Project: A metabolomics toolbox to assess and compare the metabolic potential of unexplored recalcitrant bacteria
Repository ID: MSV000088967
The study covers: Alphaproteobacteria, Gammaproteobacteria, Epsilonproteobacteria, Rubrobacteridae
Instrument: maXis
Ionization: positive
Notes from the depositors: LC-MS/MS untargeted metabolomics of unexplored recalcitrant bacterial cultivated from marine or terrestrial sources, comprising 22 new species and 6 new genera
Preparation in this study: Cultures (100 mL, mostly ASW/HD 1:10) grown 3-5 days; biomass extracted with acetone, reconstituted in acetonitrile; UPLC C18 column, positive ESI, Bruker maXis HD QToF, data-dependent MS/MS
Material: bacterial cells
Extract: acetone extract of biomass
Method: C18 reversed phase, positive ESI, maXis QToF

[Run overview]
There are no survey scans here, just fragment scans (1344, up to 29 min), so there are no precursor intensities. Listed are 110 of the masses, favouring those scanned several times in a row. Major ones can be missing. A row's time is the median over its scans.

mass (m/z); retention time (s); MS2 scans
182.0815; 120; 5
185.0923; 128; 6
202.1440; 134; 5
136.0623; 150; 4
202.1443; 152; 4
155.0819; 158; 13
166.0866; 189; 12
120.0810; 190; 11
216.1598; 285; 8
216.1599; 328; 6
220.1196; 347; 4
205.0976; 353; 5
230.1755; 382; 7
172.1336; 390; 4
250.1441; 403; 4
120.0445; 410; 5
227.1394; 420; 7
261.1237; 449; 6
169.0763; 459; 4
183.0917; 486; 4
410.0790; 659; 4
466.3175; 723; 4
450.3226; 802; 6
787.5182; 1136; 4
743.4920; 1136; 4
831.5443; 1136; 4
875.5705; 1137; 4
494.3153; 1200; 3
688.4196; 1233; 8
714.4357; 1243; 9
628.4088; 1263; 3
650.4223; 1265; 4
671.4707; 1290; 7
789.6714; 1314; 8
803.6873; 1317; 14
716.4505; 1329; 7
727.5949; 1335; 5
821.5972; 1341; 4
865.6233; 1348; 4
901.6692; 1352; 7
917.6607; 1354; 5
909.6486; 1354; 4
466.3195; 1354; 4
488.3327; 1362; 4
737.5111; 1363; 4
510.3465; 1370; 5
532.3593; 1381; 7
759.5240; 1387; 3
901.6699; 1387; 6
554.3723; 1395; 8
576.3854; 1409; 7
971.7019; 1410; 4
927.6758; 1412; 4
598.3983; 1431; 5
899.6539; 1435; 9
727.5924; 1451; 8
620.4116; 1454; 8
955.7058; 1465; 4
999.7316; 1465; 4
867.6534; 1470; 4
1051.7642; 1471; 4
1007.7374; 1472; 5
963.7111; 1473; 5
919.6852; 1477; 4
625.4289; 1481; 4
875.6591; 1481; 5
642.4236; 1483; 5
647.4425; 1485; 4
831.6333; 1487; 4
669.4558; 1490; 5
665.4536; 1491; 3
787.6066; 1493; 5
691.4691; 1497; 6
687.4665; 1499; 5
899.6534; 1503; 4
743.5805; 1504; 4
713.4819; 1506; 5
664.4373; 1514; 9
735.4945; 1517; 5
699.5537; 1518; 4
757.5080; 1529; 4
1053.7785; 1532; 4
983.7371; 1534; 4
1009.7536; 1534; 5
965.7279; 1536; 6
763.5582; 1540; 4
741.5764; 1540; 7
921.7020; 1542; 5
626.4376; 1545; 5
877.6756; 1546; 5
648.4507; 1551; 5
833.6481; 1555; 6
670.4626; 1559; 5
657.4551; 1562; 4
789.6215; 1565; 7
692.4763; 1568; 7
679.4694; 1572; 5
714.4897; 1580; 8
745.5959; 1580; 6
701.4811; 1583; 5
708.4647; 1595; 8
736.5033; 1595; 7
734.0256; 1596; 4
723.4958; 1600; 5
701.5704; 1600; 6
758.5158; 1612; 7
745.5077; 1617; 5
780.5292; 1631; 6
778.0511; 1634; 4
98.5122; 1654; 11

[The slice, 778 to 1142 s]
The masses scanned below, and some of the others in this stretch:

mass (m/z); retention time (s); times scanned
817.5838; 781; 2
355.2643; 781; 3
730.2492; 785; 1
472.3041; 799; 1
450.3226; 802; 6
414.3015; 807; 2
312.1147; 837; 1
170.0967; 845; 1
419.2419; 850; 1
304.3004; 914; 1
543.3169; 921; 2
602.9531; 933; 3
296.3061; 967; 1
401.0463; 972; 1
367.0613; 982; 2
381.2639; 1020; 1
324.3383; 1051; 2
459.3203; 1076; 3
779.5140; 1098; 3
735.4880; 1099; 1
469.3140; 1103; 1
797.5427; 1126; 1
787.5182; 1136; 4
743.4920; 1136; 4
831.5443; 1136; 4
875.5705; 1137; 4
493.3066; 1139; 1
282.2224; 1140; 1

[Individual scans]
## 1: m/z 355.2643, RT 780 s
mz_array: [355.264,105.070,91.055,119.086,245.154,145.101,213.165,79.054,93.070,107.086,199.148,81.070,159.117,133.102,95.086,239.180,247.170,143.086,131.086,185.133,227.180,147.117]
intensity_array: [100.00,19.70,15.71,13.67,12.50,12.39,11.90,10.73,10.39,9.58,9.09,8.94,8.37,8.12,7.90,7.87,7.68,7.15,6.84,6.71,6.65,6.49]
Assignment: Composition C24H35O2+; not identified further.
Peak formulas, by exact mass:
  79.054 = C6H7+
  81.070 = C6H9+
  91.055 = C7H7+
  93.070 = C7H9+
  95.086 = C7H11+
  105.070 = C8H9+
  107.086 = C8H11+
  119.086 = C9H11+
  131.086 = C10H11+
  133.102 = C10H13+
  143.086 = C11H11+
  145.101 = C11H13+
  147.117 = C11H15+
  159.117 = C12H15+
  185.133 = C14H17+
  199.148 = C15H19+
  213.165 = C16H21+
  227.180 = C17H23+
  239.180 = C18H23+
  245.154 = C16H21O2+
  247.170 = C16H23O2+
  355.264 = C24H35O2+ (precursor)

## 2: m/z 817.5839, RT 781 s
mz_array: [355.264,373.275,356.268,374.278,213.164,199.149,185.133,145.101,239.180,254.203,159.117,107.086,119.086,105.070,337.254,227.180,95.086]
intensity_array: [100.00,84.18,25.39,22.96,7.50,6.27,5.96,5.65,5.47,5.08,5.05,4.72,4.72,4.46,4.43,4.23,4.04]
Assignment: Composition C48H81O10+; not identified further.
Peak formulas, by exact mass:
  95.086 = C7H11+
  105.070 = C8H9+
  107.086 = C8H11+
  119.086 = C9H11+
  145.101 = C11H13+
  159.117 = C12H15+
  185.133 = C14H17+
  199.149 = C15H19+
  213.164 = C16H21+
  227.180 = C17H23+
  239.180 = C18H23+
  337.254 = C24H33O+
  355.264 = C24H35O2+
  373.275 = C24H37O3+

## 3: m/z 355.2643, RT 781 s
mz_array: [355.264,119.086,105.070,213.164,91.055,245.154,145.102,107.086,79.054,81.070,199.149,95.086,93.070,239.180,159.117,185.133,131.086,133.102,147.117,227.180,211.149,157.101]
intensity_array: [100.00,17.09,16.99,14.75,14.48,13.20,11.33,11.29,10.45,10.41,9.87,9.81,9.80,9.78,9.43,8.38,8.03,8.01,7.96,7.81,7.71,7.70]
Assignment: Composition C24H35O2+; not identified further.
Peak formulas, by exact mass:
  79.054 = C6H7+
  81.070 = C6H9+
  91.055 = C7H7+
  93.070 = C7H9+
  95.086 = C7H11+
  105.070 = C8H9+
  107.086 = C8H11+
  119.086 = C9H11+
  131.086 = C10H11+
  133.102 = C10H13+
  145.102 = C11H13+
  147.117 = C11H15+
  157.101 = C12H13+
  159.117 = C12H15+
  185.133 = C14H17+
  199.149 = C15H19+
  211.149 = C16H19+
  213.164 = C16H21+
  227.180 = C17H23+
  239.180 = C18H23+
  245.154 = C16H21O2+
  355.264 = C24H35O2+ (precursor)

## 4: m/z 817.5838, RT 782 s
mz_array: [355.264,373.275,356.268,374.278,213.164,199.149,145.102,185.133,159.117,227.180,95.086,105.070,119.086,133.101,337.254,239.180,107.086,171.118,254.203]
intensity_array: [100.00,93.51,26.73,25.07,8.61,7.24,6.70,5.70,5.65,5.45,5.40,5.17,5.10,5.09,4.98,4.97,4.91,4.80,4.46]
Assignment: Composition C48H81O10+; not identified further.
Peak formulas, by exact mass:
  95.086 = C7H11+
  105.070 = C8H9+
  107.086 = C8H11+
  119.086 = C9H11+
  133.101 = C10H13+
  145.102 = C11H13+
  159.117 = C12H15+
  171.118 = C13H15+
  185.133 = C14H17+
  199.149 = C15H19+
  213.164 = C16H21+
  227.180 = C17H23+
  239.180 = C18H23+
  337.254 = C24H33O+
  355.264 = C24H35O2+
  373.275 = C24H37O3+

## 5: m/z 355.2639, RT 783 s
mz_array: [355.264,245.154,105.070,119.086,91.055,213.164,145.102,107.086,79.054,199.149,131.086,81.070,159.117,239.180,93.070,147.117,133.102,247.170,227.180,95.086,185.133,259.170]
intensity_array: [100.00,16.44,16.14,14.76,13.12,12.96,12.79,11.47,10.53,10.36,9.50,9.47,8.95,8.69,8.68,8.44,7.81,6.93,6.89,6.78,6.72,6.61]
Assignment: Composition C24H35O2+; not identified further.
Peak formulas, by exact mass:
  79.054 = C6H7+
  81.070 = C6H9+
  91.055 = C7H7+
  93.070 = C7H9+
  95.086 = C7H11+
  105.070 = C8H9+
  107.086 = C8H11+
  119.086 = C9H11+
  131.086 = C10H11+
  133.102 = C10H13+
  145.102 = C11H13+
  147.117 = C11H15+
  159.117 = C12H15+
  185.133 = C14H17+
  199.149 = C15H19+
  213.164 = C16H21+
  227.180 = C17H23+
  239.180 = C18H23+
  245.154 = C16H21O2+
  247.170 = C16H23O2+
  259.170 = C17H23O2+ loss of C7H12
  355.264 = C24H35O2+ (precursor)

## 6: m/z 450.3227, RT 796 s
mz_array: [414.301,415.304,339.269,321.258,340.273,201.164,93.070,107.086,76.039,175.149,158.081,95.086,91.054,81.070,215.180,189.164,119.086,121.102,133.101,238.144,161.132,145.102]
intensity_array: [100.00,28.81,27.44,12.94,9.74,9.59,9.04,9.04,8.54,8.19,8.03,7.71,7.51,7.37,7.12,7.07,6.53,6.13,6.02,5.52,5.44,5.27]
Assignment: Tentative: Glycoursodeoxycholic acid (C26H43NO5, [M+H]+), CC(CCC(=O)NCC(=O)O)C1CCC2C3C(O)CC4CC(O)CCC4(C)C3CCC12C, or a close isomer. The spectrum does not separate it from glycodeoxycholic acid (CC(CCC(=O)NCC(=O)O)C1CCC2C3CCC4CC(O)CCC4(C)C3CC(O)C12C).
Peak formulas, by exact mass:
  76.039 = C2H6NO2+
  81.070 = C6H9+
  93.070 = C7H9+
  95.086 = C7H11+
  107.086 = C8H11+
  119.086 = C9H11+
  121.102 = C9H13+
  133.101 = C10H13+
  145.102 = C11H13+
  158.081 = C7H12NO3+
  161.132 = C12H17+
  175.149 = C13H19+
  189.164 = C14H21+
  201.164 = C15H21+
  215.180 = C16H23+
  238.144 = C13H20NO3+
  321.258 = C24H33+
  339.269 = C24H35O+
  414.301 = C26H40NO3+ loss of 2 H2O

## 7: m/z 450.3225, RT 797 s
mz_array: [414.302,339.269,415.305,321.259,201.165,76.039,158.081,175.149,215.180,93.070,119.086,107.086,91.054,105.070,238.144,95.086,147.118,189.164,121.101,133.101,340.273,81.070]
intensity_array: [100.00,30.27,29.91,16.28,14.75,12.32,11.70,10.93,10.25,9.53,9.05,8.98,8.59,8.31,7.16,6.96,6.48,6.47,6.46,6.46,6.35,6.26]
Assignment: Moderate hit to Glycoursodeoxycholic acid, CC(CCC(=O)NCC(=O)O)C1CCC2C3C(O)CC4CC(O)CCC4(C)C3CCC12C; C26H43NO5 as [M+H]+. The formula is firmer than the structure. The spectrum does not separate it from glycodeoxycholic acid (CC(CCC(=O)NCC(=O)O)C1CCC2C3CCC4CC(O)CCC4(C)C3CC(O)C12C).
Peak formulas, by exact mass:
  76.039 = C2H6NO2+
  81.070 = C6H9+
  91.054 = C7H7+
  93.070 = C7H9+
  95.086 = C7H11+
  105.070 = C8H9+
  107.086 = C8H11+
  119.086 = C9H11+
  121.101 = C9H13+
  133.101 = C10H13+
  147.118 = C11H15+
  158.081 = C7H12NO3+
  175.149 = C13H19+
  189.164 = C14H21+
  201.165 = C15H21+
  215.180 = C16H23+
  238.144 = C13H20NO3+
  321.259 = C24H33+
  339.269 = C24H35O+
  414.302 = C26H40NO3+ loss of 2 H2O

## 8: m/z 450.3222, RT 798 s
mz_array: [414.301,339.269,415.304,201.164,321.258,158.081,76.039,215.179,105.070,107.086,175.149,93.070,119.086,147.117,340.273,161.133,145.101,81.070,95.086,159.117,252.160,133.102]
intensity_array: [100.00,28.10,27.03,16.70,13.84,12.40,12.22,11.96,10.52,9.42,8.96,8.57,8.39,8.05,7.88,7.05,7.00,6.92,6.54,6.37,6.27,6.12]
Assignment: [M+H]+ of C26H43NO5. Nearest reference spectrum Glycoursodeoxycholic acid, CC(CCC(=O)NCC(=O)O)C1CCC2C3C(O)CC4CC(O)CCC4(C)C3CCC12C; the fit is partial, so an isomer is as likely. Ambiguous: glycodeoxycholic acid (CC(CCC(=O)NCC(=O)O)C1CCC2C3CCC4CC(O)CCC4(C)C3CC(O)C12C) fits too.
Peak formulas, by exact mass:
  76.039 = C2H6NO2+
  81.070 = C6H9+
  93.070 = C7H9+
  95.086 = C7H11+
  105.070 = C8H9+
  107.086 = C8H11+
  119.086 = C9H11+
  133.102 = C10H13+
  145.101 = C11H13+
  147.117 = C11H15+
  158.081 = C7H12NO3+
  159.117 = C12H15+
  161.133 = C12H17+
  175.149 = C13H19+
  201.164 = C15H21+
  215.179 = C16H23+
  252.160 = C14H22NO3+
  321.258 = C24H33+
  339.269 = C24H35O+
  414.301 = C26H40NO3+ loss of 2 H2O

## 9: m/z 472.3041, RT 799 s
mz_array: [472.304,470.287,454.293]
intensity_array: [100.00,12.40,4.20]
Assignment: Appears at about the same time as scan 6, and the two masses fit one molecule, C26H43NO5, as [M+H]+ there and [M+Na]+ here. The ion is then C26H43NNaO5+.

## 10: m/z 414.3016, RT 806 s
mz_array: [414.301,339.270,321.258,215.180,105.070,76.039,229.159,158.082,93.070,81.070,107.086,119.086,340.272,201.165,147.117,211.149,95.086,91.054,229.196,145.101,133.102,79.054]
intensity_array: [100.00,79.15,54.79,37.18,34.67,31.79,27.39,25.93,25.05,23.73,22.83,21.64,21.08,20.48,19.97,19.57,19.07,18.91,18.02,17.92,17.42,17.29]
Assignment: Composition C26H40NO3+; not identified further. Class: Steroids and steroid derivatives.
Peak formulas, by exact mass:
  76.039 = C2H6NO2+
  79.054 = C6H7+
  81.070 = C6H9+
  91.054 = C7H7+
  93.070 = C7H9+
  95.086 = C7H11+
  105.070 = C8H9+
  107.086 = C8H11+
  119.086 = C9H11+
  133.102 = C10H13+
  145.101 = C11H13+
  147.117 = C11H15+
  158.082 = C7H12NO3+
  201.165 = C15H21+
  211.149 = C16H19+
  215.180 = C16H23+
  229.159 = C16H21O+
  229.196 = C17H25+
  321.258 = C24H33+ loss of C2H7NO3
  339.270 = C24H35O+ loss of C2H5NO2
  414.301 = C26H40NO3+ (precursor)

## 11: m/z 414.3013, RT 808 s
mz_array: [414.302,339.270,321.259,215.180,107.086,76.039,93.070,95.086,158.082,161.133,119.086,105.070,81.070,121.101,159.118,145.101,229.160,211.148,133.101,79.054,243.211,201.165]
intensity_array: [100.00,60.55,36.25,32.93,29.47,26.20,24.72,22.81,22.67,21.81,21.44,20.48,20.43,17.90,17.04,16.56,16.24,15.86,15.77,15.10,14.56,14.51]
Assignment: Composition C26H40NO3+; not identified further.
Peak formulas, by exact mass:
  76.039 = C2H6NO2+
  79.054 = C6H7+
  81.070 = C6H9+
  93.070 = C7H9+
  95.086 = C7H11+
  105.070 = C8H9+
  107.086 = C8H11+
  119.086 = C9H11+
  121.101 = C9H13+
  133.101 = C10H13+
  145.101 = C11H13+
  158.082 = C7H12NO3+
  159.118 = C12H15+
  161.133 = C12H17+
  201.165 = C15H21+
  211.148 = C16H19+
  215.180 = C16H23+
  229.160 = C16H21O+
  243.211 = C18H27+
  321.259 = C24H33+ loss of C2H7NO3
  339.270 = C24H35O+ loss of C2H5NO2
  414.302 = C26H40NO3+ (precursor)

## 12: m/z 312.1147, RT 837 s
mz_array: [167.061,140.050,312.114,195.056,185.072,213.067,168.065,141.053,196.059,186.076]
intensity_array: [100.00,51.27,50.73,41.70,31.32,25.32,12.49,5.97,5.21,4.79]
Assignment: Ion C20H14N3O+, likely [M+H]+ of C20H13N3O; structure open.
Structure candidates for C20H13N3O [M+H]+, most likely first:
  (1H-Indol-3-yl)(9H-pyrido[3,4-b]indol-1-yl)methanone, O=C(c1c[nH]c2ccccc12)c1nccc2c1[nH]c1ccccc12: 50%
  Marinoquinoline F, O=C(c1c[nH]c2ccccc12)c1nc2ccccc2c2cc[nH]c12: 12%
  not listed: 38%
Peak formulas, by exact mass:
  140.050 = C10H6N+
  167.061 = C11H7N2+
  185.072 = C11H9N2O+
  195.056 = C12H7N2O+
  312.114 = C20H14N3O+ (precursor)

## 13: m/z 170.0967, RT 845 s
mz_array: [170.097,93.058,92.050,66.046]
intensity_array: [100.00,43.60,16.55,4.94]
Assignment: Composition C12H12N+; not identified further.
Peak formulas, by exact mass:
  92.050 = C6H6N+ loss of C6H6
  93.058 = C6H7N+•
  170.097 = C12H12N+ (precursor)

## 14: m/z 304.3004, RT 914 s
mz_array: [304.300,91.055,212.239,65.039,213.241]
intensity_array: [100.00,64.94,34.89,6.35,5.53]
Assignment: Benzododecinium, CCCCCCCCCCCC[N+](C)(C)Cc1ccccc1 or a close isomer (C21H38N, [M]+).
Peak formulas, by exact mass:
  65.039 = C5H5+
  91.055 = C7H7+
  212.239 = C14H30N+ loss of C7H8
  304.300 = C21H38N+ (precursor)

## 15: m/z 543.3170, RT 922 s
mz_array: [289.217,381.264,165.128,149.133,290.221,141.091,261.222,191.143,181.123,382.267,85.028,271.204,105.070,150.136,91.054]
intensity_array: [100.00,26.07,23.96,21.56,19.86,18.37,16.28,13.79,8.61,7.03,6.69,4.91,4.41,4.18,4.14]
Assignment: Precursor loses C6H10O5 to 381.264. By mass alone: 165.128 C11H17O+, 149.133 C11H17+, 141.091 C8H13O2+, 85.028 C4H5O2+.

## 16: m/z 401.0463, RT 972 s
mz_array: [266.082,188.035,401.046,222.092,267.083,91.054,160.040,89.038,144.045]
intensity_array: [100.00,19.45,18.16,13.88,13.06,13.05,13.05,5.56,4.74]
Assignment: By mass alone: 91.054 C7H7+, 89.038 C7H5+.

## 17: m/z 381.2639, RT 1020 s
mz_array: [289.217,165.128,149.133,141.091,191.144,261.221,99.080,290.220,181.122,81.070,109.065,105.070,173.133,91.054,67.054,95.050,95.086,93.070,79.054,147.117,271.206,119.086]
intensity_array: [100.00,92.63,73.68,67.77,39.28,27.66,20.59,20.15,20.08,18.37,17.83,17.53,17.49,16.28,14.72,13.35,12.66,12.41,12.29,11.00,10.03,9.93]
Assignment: Tentative composition C22H37O5+.
Structure candidates for C22H36O5 [M+H]+, most likely first:
  Limaprost, CCCCC(C)CC(O)C=CC1C(O)CC(=O)C1CCCCC=CC(=O)O: 28%
  Prostalene, CCCCCC(C)(O)C=CC1C(O)CC(O)C1CC=C=CCCC(=O)OC: 5%
  not listed: 67%
Peak formulas, by exact mass:
  67.054 = C5H7+
  79.054 = C6H7+
  81.070 = C6H9+
  91.054 = C7H7+
  93.070 = C7H9+
  95.050 = C6H7O+
  95.086 = C7H11+
  99.080 = C6H11O+
  105.070 = C8H9+
  109.065 = C7H9O+
  119.086 = C9H11+
  141.091 = C8H13O2+
  147.117 = C11H15+
  149.133 = C11H17+
  165.128 = C11H17O+
  173.133 = C13H17+
  181.122 = C11H17O2+
  191.144 = C13H19O+
  261.221 = C18H29O+
  271.206 = C19H27O+
  289.217 = C19H29O2+ loss of C3H8O3

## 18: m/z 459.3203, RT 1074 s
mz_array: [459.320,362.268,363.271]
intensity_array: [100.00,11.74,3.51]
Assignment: Tentative composition C25H44N2NaO4+.

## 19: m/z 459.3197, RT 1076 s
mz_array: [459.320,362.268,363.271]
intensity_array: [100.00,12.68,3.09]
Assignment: Tentative composition C25H44N2NaO4+.

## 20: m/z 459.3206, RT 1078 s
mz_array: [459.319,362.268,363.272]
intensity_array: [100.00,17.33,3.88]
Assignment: Tentative composition C25H44N2NaO4+.

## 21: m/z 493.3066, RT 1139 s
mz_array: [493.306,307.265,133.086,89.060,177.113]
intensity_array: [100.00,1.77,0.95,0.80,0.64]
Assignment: Tentative composition C30H41N2O4+. A better scan would help confirm this.
Peak formulas, by exact mass:
  307.265 = C20H35O2+
  493.306 = C30H41N2O4+ (precursor)

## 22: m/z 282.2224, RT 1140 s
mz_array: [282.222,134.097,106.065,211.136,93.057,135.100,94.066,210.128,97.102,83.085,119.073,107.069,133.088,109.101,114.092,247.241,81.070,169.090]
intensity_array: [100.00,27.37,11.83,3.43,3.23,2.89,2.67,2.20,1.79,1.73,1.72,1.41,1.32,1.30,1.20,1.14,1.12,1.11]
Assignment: [M+H]+ of C20H27N; best candidate, uncertain: N-phenyl-4-(2,4,4-trimethylpentan-2-yl)aniline, CC(C)(C)CC(C)(C)c1ccc(Nc2ccccc2)cc1.
Structure candidates for C20H27N [M+H]+, most likely first:
  N-phenyl-4-(2,4,4-trimethylpentan-2-yl)aniline, CC(C)(C)CC(C)(C)c1ccc(Nc2ccccc2)cc1: 54%
  DBDPA, CC(C)(C)c1ccc(Nc2ccc(C(C)(C)C)cc2)cc1: 10%
  4-(2-methylheptan-2-yl)-N-phenylaniline, CCCCCC(C)(C)c1ccc(Nc2ccccc2)cc1: 6%
  not listed: 30%
Peak formulas, by exact mass:
  81.070 = C6H9+
  83.085 = C6H11+
  93.057 = C6H7N+•
  94.066 = C6H8N+
  97.102 = C7H13+
  106.065 = C7H8N+
  109.101 = C8H13+
  134.097 = C9H12N+
  210.128 = C15H16N+ loss of C5H12
  211.136 = C15H17N+•
  282.222 = C20H28N+ (precursor)

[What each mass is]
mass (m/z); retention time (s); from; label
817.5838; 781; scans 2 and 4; C48H81O10+
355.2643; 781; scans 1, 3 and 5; C24H35O2+
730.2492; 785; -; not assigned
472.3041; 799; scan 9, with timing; probably [M+Na]+ of the molecule that gives 450.3226 (tentatively Glycoursodeoxycholic acid or an isomer)
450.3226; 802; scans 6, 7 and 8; tentatively Glycoursodeoxycholic acid or an isomer, C26H43NO5 [M+H]+
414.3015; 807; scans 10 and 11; C26H40NO3+
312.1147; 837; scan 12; probably C20H13N3O [M+H]+
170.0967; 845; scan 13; C12H12N+
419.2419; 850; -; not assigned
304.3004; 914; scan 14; Benzododecinium or an isomer, C21H38N [M]+, usually a lab contaminant
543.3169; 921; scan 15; not assigned
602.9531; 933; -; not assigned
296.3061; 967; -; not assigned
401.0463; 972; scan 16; not assigned
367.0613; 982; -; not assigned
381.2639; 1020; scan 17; tentatively C22H37O5+
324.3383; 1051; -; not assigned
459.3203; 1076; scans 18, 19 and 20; tentatively C25H44N2NaO4+
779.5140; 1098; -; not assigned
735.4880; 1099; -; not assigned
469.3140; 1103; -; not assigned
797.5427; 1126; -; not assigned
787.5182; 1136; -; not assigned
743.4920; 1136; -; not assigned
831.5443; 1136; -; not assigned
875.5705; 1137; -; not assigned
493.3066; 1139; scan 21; tentatively C30H41N2O4+
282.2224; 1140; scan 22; tentatively N-phenyl-4-(2,4,4-trimethylpentan-2-yl)aniline, C20H27N [M+H]+, usually a lab contaminant

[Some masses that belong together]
- At 802 s, 2 masses probably come from one molecule, tentatively Glycoursodeoxycholic acid or an isomer (C26H43NO5): 450.3226 [M+H]+ and 472.3041 [M+Na]+.